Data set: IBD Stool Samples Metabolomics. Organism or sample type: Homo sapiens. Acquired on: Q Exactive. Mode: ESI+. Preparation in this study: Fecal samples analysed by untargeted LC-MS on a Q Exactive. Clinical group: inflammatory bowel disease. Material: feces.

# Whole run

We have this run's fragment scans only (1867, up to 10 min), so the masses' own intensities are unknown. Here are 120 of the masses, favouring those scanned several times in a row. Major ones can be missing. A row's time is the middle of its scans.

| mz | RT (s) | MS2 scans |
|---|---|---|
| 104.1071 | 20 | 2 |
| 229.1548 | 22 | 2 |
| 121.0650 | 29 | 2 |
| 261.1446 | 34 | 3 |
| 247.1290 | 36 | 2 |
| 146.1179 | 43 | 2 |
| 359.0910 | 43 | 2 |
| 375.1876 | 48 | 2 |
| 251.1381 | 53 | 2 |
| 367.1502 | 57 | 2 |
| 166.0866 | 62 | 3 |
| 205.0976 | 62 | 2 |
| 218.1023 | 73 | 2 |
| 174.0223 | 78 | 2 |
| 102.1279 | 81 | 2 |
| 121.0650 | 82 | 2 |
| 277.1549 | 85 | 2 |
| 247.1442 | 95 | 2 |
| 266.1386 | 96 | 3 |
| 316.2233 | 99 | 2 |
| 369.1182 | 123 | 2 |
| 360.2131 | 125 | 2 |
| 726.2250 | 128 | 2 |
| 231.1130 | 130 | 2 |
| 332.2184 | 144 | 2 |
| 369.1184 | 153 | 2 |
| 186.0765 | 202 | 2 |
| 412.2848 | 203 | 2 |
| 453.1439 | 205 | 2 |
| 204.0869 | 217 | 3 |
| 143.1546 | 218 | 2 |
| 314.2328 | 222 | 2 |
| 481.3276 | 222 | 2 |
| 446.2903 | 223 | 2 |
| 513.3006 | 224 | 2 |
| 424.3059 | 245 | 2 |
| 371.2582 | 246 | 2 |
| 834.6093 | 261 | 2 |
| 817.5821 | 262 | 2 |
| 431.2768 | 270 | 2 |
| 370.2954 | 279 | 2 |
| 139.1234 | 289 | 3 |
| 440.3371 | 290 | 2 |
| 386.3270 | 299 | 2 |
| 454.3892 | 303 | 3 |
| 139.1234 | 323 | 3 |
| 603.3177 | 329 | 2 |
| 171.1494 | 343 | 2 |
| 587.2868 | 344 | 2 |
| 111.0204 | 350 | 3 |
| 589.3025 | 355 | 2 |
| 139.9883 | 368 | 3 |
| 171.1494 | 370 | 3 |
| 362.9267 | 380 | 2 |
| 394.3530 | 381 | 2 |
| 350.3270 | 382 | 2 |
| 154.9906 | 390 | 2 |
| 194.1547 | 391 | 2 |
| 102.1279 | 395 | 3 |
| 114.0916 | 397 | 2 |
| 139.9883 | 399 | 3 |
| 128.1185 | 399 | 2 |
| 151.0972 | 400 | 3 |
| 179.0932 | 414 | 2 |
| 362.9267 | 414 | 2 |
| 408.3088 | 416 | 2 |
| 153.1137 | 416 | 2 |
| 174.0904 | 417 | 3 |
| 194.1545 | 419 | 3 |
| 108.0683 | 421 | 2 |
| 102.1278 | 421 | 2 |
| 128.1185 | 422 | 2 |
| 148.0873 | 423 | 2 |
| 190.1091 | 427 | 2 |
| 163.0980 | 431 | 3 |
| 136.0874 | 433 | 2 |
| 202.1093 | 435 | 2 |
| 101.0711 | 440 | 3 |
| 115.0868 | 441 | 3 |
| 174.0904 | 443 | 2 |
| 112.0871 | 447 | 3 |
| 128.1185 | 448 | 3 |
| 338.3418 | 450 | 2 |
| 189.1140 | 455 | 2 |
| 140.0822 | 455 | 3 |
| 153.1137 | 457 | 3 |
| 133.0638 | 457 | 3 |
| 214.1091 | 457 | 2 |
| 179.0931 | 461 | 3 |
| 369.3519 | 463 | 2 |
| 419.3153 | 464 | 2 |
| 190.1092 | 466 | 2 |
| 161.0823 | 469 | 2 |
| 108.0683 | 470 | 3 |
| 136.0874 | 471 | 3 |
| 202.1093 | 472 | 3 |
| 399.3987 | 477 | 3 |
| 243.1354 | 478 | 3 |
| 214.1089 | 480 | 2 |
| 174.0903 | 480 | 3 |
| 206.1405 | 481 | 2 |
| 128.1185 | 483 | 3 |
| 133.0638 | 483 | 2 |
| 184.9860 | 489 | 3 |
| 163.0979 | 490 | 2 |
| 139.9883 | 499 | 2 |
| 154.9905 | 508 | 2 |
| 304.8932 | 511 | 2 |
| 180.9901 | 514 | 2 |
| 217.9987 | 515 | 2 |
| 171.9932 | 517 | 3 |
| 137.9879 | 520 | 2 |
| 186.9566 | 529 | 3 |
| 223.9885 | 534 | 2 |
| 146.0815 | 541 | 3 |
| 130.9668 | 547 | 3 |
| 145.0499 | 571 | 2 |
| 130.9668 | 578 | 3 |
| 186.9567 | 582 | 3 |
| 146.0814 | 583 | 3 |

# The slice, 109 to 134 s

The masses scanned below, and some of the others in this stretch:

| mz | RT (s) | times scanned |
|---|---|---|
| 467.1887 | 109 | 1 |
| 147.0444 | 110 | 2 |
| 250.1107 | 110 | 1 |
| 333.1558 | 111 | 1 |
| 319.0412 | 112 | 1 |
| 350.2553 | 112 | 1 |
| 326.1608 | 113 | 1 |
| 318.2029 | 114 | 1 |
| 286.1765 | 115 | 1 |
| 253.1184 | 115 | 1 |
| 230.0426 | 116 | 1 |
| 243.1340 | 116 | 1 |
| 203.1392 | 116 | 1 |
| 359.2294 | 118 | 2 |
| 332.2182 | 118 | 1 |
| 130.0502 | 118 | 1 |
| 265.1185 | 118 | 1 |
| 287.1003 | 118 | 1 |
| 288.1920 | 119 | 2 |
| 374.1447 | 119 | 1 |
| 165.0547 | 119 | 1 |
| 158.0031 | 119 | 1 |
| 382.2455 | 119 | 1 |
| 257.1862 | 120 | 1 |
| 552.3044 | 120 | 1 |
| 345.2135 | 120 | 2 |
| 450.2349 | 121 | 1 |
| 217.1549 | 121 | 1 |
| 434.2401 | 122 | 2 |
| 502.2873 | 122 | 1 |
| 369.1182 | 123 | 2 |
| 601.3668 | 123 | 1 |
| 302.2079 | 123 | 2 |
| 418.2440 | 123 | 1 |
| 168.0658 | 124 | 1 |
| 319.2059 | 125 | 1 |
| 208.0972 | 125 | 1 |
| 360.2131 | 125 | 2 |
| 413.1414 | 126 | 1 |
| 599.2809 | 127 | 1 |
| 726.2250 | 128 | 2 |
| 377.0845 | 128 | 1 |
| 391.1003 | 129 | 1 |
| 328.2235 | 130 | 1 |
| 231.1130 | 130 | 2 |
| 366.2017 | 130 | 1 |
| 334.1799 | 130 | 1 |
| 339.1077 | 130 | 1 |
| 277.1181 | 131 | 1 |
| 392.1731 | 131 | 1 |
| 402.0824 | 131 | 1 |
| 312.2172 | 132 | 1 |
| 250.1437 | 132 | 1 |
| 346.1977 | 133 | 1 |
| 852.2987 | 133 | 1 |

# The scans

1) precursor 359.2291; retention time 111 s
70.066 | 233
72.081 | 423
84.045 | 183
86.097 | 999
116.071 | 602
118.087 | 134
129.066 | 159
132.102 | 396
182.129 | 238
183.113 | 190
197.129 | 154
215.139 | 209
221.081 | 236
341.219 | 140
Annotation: [M+H]+ of C16H30N4O5; a weak lead is Gln-Val-Leu, CC(C)CC(NC(=O)C(NC(=O)C(N)CCC(N)=O)C(C)C)C(=O)O or something close to it. Estimated probability 0.51.
Possible structures for C16H30N4O5 [M+H]+ (probability):
Gln-Val-Leu, CC(C)CC(NC(=O)C(NC(=O)C(N)CCC(N)=O)C(C)C)C(=O)O 0.33
Gln-Val-Ile, CCC(C)C(NC(=O)C(NC(=O)C(N)CCC(N)=O)C(C)C)C(=O)O 0.12
other 0.55
Fragment ions:
341.219 C16H29N4O4+ (loss of H2O)
215.139 C10H19N2O3+
197.129 C10H17N2O2+
183.113 C9H15N2O2+
182.129 C9H16N3O+
132.102 C6H14NO2+
129.066 C5H9N2O2+
118.087 C5H12NO2+
116.071 C5H10NO2+
86.097 C5H12N+
84.045 C4H6NO+
72.081 C4H10N+
70.066 C4H8N+

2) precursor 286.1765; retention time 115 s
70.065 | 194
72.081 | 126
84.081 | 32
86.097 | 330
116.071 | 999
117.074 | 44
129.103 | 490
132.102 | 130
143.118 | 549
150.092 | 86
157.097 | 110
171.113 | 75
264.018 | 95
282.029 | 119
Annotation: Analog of Leucylproline (CC(C)CC(N)C(=O)N1CCCC1C(=O)O); mass difference +57.0215, +C2H3NO. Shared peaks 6, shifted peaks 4. That gives C13H23N3O4 ([M+H]+). The formula is firmer than the structure.
Fragment ions:
150.092 C9H12NO+
143.118 C7H15N2O+
132.102 C6H14NO2+
129.103 C6H13N2O+
116.071 C5H10NO2+
86.097 C5H12N+
84.081 C5H10N+
72.081 C4H10N+
70.065 C4H8N+

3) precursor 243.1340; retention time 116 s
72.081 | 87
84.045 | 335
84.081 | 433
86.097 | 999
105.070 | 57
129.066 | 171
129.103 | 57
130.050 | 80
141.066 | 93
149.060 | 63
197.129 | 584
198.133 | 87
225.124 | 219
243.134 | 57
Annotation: Ion C11H19N2O4+, likely [M+H]+ of C11H18N2O4; structure open. Estimated probability 0.94. Likely class: Carboxylic acids and derivatives.
Possible structures for C11H18N2O4 [M+H]+ (probability):
CC(C)CC1NC(=O)C(CCC(=O)O)NC1=O 0.18
other 0.82
Fragment ions:
243.134 precursor
225.124 C11H17N2O3+ (loss of H2O)
197.129 C10H17N2O2+ (loss of CH2O2)
149.060 C9H9O2+
141.066 C6H9N2O2+
130.050 C5H8NO3+
129.103 C6H13N2O+
129.066 C5H9N2O2+
105.070 C8H9+
86.097 C5H12N+
84.081 C5H10N+
84.045 C4H6NO+
72.081 C4H10N+

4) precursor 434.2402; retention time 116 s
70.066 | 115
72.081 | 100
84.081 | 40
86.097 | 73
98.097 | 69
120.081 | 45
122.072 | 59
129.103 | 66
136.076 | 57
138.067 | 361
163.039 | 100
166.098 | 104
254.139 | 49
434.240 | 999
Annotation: Ion C21H32N5O5+, likely [M+H]+ of C21H31N5O5; structure open. Estimated probability 0.74.
Possible structures for C21H31N5O5 [M+H]+ (probability):
O=C1CC2(CCC(O)C2)C(O)C(=O)N1CCCCN1CCN(c2ncc(O)cn2)CC1 (in silico) 0.10
O=C1CC2(CCC(O)C2)C(O)C(=O)N1CCCCN1CC[N+]([O-])(c2ncccn2)CC1 (in silico) 0.03
other 0.87
Fragment ions:
434.240 precursor
254.139 C13H20NO4+
166.098 C8H12N3O+
163.039 C9H7O3+
138.067 C6H8N3O+
136.076 C8H10NO+
129.103 C6H13N2O+
122.072 C6H8N3+
120.081 C8H10N+
98.097 C6H12N+
86.097 C5H12N+
84.081 C5H10N+
72.081 C4H10N+
70.066 C4H8N+

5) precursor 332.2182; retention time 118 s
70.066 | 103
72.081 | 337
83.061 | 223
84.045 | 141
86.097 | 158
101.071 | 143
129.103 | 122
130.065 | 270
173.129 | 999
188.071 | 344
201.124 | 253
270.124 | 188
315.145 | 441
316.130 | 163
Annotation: Ion C15H30N3O5+, likely [M+H]+ of C15H29N3O5; structure open. Estimated probability 0.91.
Possible structures for C15H29N3O5 [M+H]+ (probability):
Thr-Val-Ile, CCC(C)C(NC(=O)C(NC(=O)C(N)C(C)O)C(C)C)C(=O)O 0.22
Thr-Val-Leu, CC(C)CC(NC(=O)C(NC(=O)C(N)C(C)O)C(C)C)C(=O)O 0.12
other 0.66
Fragment ions:
201.124 C9H17N2O3+
173.129 C8H17N2O2+
130.065 C9H8N+
129.103 C6H13N2O+
101.071 C4H9N2O+
86.097 C5H12N+
84.045 C4H6NO+
83.061 C4H7N2+
72.081 C4H10N+
70.066 C4H8N+

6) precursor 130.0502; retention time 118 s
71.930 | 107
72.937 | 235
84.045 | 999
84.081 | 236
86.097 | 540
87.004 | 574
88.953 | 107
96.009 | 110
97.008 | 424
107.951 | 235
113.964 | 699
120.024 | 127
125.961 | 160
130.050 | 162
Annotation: Ion C5H8NO3+, likely [M+H]+ of C5H7NO3; structure open. Much of the strong signal is not assigned to this ion.

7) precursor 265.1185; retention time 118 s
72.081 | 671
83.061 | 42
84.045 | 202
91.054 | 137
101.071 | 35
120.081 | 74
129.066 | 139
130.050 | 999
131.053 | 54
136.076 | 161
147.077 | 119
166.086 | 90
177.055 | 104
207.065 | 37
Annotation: Formula C13H16N2O4, ion [M+H]+. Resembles Phenylacetylglutamine (c1ccccc1CC(=O)NC(CCC(N)=O)C(=O)O) but not peak for peak; possibly an isomer.
Fragment ions:
147.077 C5H11N2O3+
136.076 C8H10NO+
130.050 C5H8NO3+
129.066 C5H9N2O2+
101.071 C4H9N2O+
91.054 C7H7+
84.045 C4H6NO+
83.061 C4H7N2+

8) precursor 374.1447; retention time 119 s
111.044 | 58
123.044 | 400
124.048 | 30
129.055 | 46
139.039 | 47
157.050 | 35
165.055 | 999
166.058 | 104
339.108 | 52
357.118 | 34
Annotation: Ion C16H24NO9+, likely [M+NH4]+ of C16H20O9; structure open. Estimated probability 1.00.
Fragment ions:
339.108 C16H19O8+ (loss of H2O + NH3)
165.055 C9H9O3+
139.039 C7H7O3+
129.055 C6H9O3+
123.044 C7H7O2+
111.044 C6H7O2+

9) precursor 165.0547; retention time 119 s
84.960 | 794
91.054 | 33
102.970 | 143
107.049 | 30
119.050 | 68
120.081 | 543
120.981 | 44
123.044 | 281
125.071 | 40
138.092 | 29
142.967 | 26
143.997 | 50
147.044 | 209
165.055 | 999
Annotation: Precursor loses H2O to 147.044, C2H2O to 123.044. Low-mass fragments fit 123.044 C7H7O2+.

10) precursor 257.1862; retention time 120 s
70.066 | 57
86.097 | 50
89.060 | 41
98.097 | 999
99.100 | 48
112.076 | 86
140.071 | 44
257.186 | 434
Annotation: Ion C13H25N2O3+, likely [M+H]+ of C13H24N2O3; structure open. Estimated probability 0.95. Likely class: Carboxylic acids and derivatives.
Fragment ions:
257.186 precursor
140.071 C7H10NO2+
112.076 C6H10NO+
98.097 C6H12N+
86.097 C5H12N+
70.066 C4H8N+

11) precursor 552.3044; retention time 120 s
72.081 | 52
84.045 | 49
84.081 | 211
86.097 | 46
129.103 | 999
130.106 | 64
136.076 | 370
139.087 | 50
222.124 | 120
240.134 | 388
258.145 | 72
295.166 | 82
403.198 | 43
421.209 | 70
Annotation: Ion C26H42N5O8+, likely [M+H]+ of C26H41N5O8; structure open. Estimated probability 0.96. Likely class: Polypeptides.
Possible structures for C26H41N5O8 [M+H]+ (probability):
CCC(C)C(NC(=O)C(Cc1ccc(O)cc1)NC(=O)C(CCCCN)NC(=O)C(N)CCC(=O)O)C(=O)O (in silico) 0.06
CC(C)CC(NC(=O)C(Cc1ccc(O)cc1)NC(=O)C(CCCCN)NC(=O)C(N)CCC(=O)O)C(=O)O (in silico) 0.05
other 0.89
Fragment ions:
421.209 C20H29N4O6+
403.198 C20H27N4O5+
295.166 C15H23N2O4+
258.145 C11H20N3O4+
240.134 C11H18N3O3+
222.124 C11H16N3O2+
139.087 C7H11N2O+
136.076 C8H10NO+
129.103 C6H13N2O+
86.097 C5H12N+
84.081 C5H10N+
84.045 C4H6NO+
72.081 C4H10N+

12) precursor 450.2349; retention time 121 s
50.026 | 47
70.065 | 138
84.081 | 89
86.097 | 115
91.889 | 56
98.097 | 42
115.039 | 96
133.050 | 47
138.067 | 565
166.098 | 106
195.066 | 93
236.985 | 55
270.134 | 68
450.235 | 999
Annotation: Low-mass fragments fit 166.098 C8H12N3O+, 138.067 C6H8N3O+, 133.050 C5H9O4+, 115.039 C5H7O3+, 98.097 C6H12N+, 86.097 C5H12N+, 84.081 C5H10N+, 70.065 C4H8N+. Ranked ion formulas (unconfirmed): C21H32N5O6+ 0.15.

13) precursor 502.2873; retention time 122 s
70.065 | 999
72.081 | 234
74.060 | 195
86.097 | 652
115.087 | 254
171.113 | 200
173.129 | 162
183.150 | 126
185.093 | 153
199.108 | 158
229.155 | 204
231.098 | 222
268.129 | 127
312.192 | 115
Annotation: Tentative composition C22H40N5O8+. Estimated probability 0.79.
Fragment ions:
312.192 C15H26N3O4+
268.129 C12H18N3O4+
231.098 C9H15N2O5+
229.155 C11H21N2O3+
199.108 C9H15N2O3+
185.093 C8H13N2O3+
183.150 C10H19N2O+
173.129 C8H17N2O2+
171.113 C8H15N2O2+
115.087 C5H11N2O+
86.097 C5H12N+
74.060 C3H8NO+
72.081 C4H10N+
70.065 C4H8N+

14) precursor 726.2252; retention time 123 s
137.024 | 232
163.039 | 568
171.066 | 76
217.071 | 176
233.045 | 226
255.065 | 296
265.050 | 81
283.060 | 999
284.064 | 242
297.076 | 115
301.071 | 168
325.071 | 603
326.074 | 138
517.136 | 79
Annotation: Tentative composition C32H40NO18+. Estimated probability 0.62.
Fragment ions:
517.136 C25H25O12+
325.071 C18H13O6+
301.071 C16H13O6+
297.076 C17H13O5+
283.060 C16H11O5+
265.050 C16H9O4+
255.065 C15H11O4+
233.045 C12H9O5+
217.071 C9H13O6+
171.066 C8H11O4+
163.039 C9H7O3+
137.024 C7H5O3+

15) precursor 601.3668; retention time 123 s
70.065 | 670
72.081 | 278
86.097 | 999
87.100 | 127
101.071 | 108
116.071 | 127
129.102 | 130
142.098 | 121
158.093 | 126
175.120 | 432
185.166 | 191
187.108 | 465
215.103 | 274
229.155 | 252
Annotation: Ion C26H49N8O8+, likely [M+H]+ of C26H48N8O8; structure open. Estimated probability 0.96.
Possible structures for C26H48N8O8 [M+H]+ (probability):
CC(C)CC(NC(=O)C(NC(=O)C(N)CC(=O)O)C(C)C)C(=O)NC(C(=O)NC(CCCNC(=N)N)C(=O)O)C(C)C (in silico) 0.12
other 0.88
Fragment ions:
229.155 C11H21N2O3+
215.103 C9H15N2O4+
187.108 C8H15N2O3+
185.166 C10H21N2O+
175.120 C6H15N4O2+
158.093 C6H12N3O2+
142.098 C6H12N3O+
129.102 C6H13N2O+
116.071 C5H10NO2+
101.071 C4H9N2O+
86.097 C5H12N+
72.081 C4H10N+
70.065 C4H8N+

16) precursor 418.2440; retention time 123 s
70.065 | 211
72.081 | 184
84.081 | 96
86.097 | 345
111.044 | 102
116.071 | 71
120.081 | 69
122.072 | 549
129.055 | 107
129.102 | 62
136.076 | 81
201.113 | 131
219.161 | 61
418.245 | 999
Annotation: [M+H]+ of C21H31N5O4; a weak lead is O=C1C(O)C2(CCCC2)C(O)C(=O)N1CCCCN1CCN(c2ncccn2)CC1 or something close to it. Estimated probability 0.51.
Possible structures for C21H31N5O4 [M+H]+ (probability):
O=C1C(O)C2(CCCC2)C(O)C(=O)N1CCCCN1CCN(c2ncccn2)CC1 0.07
O=C1CC2(CCC(O)C2)C(O)C(=O)N1CCCCN1CCN(c2ncccn2)CC1 0.07
other 0.86
Fragment ions:
418.245 precursor
219.161 C12H19N4+
201.113 C10H17O4+
136.076 C8H10NO+
129.102 C6H13N2O+
129.055 C6H9O3+
122.072 C6H8N3+
120.081 C8H10N+
116.071 C5H10NO2+
111.044 C6H7O2+
86.097 C5H12N+
84.081 C5H10N+
72.081 C4H10N+
70.065 C4H8N+

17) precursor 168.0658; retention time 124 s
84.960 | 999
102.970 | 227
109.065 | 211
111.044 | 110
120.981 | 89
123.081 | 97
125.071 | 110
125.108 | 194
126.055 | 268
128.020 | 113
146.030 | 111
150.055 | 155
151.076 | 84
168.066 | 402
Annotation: Ion C8H10NO3+, likely [M+H]+ of C8H9NO3; structure open. Much of the strong signal is not assigned to this ion.

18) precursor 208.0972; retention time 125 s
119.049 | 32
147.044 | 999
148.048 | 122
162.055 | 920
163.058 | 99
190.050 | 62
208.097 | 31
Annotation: Ion C11H14NO3+, likely [M+H]+ of C11H13NO3; structure open. Estimated probability 0.76. Likely class: Cinnamic acids and derivatives.
Possible structures for C11H13NO3 [M+H]+ (probability):
NCCOC(=O)C=Cc1ccc(O)cc1 0.28
N-(2-hydroxyethyl)-3-(4-hydroxyphenyl)prop-2-enamide, O=C(C=Cc1ccc(O)cc1)NCCO 0.21
other 0.51
Fragment ions:
208.097 precursor
162.055 C9H8NO2+ (loss of C2H6O)
147.044 C9H7O2+ (loss of C2H7NO)

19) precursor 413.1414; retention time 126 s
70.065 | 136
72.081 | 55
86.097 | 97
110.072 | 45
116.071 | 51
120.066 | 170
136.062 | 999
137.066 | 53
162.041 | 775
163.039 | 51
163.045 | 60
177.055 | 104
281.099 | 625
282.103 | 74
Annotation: C15H20N6O8, [M+H]+: N6-Threonylcarbamoyladenosine or an isomer (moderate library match). CC(O)C(NC(=O)Nc1ncnc2c1ncn2C1OC(CO)C(O)C1O)C(=O)O. Class: Nucleosides, nucleotides, and analogues / Purine nucleosides.
Fragment ions:
281.099 C10H13N6O4+
163.039 C9H7O3+
162.041 C6H4N5O+
136.062 C5H6N5+
120.066 C4H10NO3+

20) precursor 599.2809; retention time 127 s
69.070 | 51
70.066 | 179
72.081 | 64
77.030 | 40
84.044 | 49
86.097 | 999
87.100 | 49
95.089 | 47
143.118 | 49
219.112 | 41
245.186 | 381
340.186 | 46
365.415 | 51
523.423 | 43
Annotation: Low-mass fragments fit 86.097 C5H12N+, 72.081 C4H10N+, 70.066 C4H8N+, 69.070 C5H9+. Ranked ion formulas (unconfirmed): C28H43N2O12+ 0.18.

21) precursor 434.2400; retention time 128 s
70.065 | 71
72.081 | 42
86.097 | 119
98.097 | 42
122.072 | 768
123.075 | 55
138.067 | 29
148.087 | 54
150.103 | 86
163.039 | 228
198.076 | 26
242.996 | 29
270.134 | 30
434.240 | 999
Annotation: Tentative composition C21H32N5O5+. Estimated probability 0.59. Likely class: Diazinanes.
Fragment ions:
434.240 precursor
163.039 C9H7O3+
150.103 C8H12N3+
148.087 C8H10N3+
122.072 C6H8N3+
98.097 C6H12N+
86.097 C5H12N+
72.081 C4H10N+
70.065 C4H8N+

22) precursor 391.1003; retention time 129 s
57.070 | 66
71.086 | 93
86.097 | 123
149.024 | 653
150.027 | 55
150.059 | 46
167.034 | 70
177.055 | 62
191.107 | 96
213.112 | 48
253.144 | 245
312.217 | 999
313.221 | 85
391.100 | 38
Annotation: Low-mass fragments fit 86.097 C5H12N+, 71.086 C5H11+, 57.070 C4H9+.

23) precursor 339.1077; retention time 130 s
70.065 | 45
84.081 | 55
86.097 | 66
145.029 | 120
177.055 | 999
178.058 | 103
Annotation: Tentative composition C16H19O8+. The call may need more than this one scan. Estimated probability 0.69.
Fragment ions:
177.055 C10H9O3+
145.029 C9H5O2+

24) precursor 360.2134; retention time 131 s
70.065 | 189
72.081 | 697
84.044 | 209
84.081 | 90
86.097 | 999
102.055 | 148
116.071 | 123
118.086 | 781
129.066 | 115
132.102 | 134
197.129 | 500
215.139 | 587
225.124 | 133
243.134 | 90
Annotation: [M+H]+ of C16H29N3O6; a weak lead is Glu-Ile-Val, CCC(C)C(NC(=O)C(N)CCC(=O)O)C(=O)NC(C(=O)O)C(C)C or something close to it. Estimated probability 0.51.
Possible structures for C16H29N3O6 [M+H]+ (probability):
Glu-Ile-Val, CCC(C)C(NC(=O)C(N)CCC(=O)O)C(=O)NC(C(=O)O)C(C)C 0.34
Glu-Leu-Val, CC(C)CC(NC(=O)C(N)CCC(=O)O)C(=O)NC(C(=O)O)C(C)C 0.09
other 0.57
Fragment ions:
243.134 C11H19N2O4+
225.124 C11H17N2O3+
215.139 C10H19N2O3+
197.129 C10H17N2O2+
132.102 C6H14NO2+
129.066 C5H9N2O2+
118.086 C5H12NO2+
116.071 C5H10NO2+
102.055 C4H8NO2+
86.097 C5H12N+
84.081 C5H10N+
84.044 C4H6NO+
72.081 C4H10N+
70.065 C4H8N+

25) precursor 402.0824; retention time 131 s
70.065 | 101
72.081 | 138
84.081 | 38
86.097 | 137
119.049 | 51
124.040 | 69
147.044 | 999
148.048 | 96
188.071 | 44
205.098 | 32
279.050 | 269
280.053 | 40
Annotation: Ion C19H16NO9+, likely [M+H]+ of C19H15NO9; structure open. Estimated probability 0.94. Likely class: Carboxylic acids and derivatives.
Possible structures for C19H15NO9 [M+H]+ (probability):
O=C(C=Cc1ccc(O)cc1)OC(C(=O)O)C(OC(=O)c1cccnc1)C(=O)O (in silico) 0.21
other 0.79
Fragment ions:
279.050 C13H11O7+
188.071 C11H10NO2+
147.044 C9H7O2+
124.040 C6H6NO2+
119.049 C8H7O+
70.065 C4H8N+

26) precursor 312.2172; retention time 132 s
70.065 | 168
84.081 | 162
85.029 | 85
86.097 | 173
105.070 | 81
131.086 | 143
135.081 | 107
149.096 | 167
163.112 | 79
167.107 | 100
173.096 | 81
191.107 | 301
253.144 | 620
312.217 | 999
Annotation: Ion C17H30NO4+, likely [M]+ of C17H30NO4; structure open. Estimated probability 0.92.
Possible structures for C17H30NO4 [M]+ (probability):
C[N+](C)(C)CCOC(=O)CC1CCC(=O)C1CC=CCCO (in silico) 0.11
other 0.89
Fragment ions:
312.217 precursor
253.144 C14H21O4+ (loss of C3H9N)
167.107 C10H15O2+
163.112 C11H15O+
149.096 C10H13O+
135.081 C9H11O+
131.086 C10H11+
105.070 C8H9+
86.097 C5H12N+
85.029 C4H5O2+
84.081 C5H10N+
70.065 C4H8N+

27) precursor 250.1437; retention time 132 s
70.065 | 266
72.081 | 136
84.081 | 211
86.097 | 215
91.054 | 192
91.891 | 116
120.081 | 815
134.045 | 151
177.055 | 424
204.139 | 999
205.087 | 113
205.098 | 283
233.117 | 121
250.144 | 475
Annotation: Ion formula C14H20NO3+; adduct and structure open. Estimated probability 1.00.
Fragment ions:
250.144 precursor
233.117 C14H17O3+ (loss of NH3)
205.087 C12H13O3+ (loss of C2H7N)
204.139 C13H18NO+ (loss of CH2O2)
177.055 C10H9O3+ (loss of C4H11N)
120.081 C8H10N+
91.054 C7H7+
86.097 C5H12N+
84.081 C5H10N+
72.081 C4H10N+
70.065 C4H8N+

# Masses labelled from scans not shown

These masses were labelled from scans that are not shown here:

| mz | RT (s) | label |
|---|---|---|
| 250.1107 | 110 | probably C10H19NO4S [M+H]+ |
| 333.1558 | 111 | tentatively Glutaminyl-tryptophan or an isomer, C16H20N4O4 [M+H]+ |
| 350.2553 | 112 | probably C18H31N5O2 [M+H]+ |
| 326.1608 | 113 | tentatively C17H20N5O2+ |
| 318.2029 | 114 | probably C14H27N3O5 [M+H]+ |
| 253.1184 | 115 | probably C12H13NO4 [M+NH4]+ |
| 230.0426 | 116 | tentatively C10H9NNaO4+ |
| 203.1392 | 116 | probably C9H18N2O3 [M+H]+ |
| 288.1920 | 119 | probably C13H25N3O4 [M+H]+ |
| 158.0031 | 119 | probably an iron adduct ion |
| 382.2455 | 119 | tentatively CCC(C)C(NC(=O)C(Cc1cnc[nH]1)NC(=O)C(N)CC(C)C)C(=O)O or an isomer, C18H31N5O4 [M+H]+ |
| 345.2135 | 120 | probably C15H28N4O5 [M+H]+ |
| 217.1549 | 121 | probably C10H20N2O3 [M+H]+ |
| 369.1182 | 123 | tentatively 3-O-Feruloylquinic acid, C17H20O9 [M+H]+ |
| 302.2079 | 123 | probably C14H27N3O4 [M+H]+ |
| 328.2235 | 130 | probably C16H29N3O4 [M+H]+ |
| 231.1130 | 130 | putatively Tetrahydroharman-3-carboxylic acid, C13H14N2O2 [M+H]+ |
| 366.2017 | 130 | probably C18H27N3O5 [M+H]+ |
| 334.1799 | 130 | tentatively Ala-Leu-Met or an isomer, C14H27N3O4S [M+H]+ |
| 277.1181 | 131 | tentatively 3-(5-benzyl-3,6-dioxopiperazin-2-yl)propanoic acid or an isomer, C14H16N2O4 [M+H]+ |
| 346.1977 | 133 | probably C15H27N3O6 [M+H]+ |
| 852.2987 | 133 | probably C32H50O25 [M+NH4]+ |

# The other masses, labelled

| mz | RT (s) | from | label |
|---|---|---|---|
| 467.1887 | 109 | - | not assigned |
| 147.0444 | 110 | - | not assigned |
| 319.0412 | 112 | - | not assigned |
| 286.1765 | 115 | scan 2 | probably C13H23N3O4 [M+H]+ |
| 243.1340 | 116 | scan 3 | probably C11H18N2O4 [M+H]+ |
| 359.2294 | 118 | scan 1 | tentatively Gln-Val-Leu or an isomer, C16H30N4O5 [M+H]+ |
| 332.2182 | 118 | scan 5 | probably C15H29N3O5 [M+H]+ |
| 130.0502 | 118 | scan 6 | probably C5H7NO3 [M+H]+ (the spectrum may be mixed) |
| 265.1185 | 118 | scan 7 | tentatively Phenylacetylglutamine or an isomer, C13H16N2O4 [M+H]+ |
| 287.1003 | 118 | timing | probably [M+Na]+ of the molecule that gives 265.1185 (tentatively Phenylacetylglutamine or an isomer) |
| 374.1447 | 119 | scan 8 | probably C16H20O9 [M+NH4]+ |
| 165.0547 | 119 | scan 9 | not assigned |
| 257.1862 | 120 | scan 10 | probably C13H24N2O3 [M+H]+ |
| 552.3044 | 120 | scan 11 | probably C26H41N5O8 [M+H]+ |
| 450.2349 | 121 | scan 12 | not assigned |
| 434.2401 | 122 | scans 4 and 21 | probably C21H31N5O5 [M+H]+ |
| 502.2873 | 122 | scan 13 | tentatively C22H40N5O8+ |
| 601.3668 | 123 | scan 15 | probably C26H48N8O8 [M+H]+ |
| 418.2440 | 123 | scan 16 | tentatively O=C1C(O)C2(CCCC2)C(O)C(=O)N1CCCCN1CCN(c2ncccn2)CC1 or an isomer, C21H31N5O4 [M+H]+ |
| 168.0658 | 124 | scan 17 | probably C8H9NO3 [M+H]+ (the spectrum may be mixed) |
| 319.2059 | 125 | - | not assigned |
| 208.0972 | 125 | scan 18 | probably C11H13NO3 [M+H]+ |
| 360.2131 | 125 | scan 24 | tentatively Glu-Ile-Val or an isomer, C16H29N3O6 [M+H]+ |
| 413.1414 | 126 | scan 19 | tentatively N6-Threonylcarbamoyladenosine or an isomer, C15H20N6O8 [M+H]+ |
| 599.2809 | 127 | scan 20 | not assigned |
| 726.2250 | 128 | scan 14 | tentatively C32H40NO18+ |
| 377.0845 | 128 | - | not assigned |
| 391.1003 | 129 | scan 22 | not assigned |
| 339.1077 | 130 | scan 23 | tentatively C16H19O8+ |
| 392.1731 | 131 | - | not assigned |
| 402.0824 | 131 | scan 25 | probably C19H15NO9 [M+H]+ |
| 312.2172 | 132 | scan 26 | probably C17H30NO4 [M]+ |
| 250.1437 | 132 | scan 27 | C14H20NO3+ |

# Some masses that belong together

- At 118 s, 2 masses probably come from one molecule, tentatively Phenylacetylglutamine or an isomer (C13H16N2O4): 265.1185 [M+H]+ and 287.1003 [M+Na]+.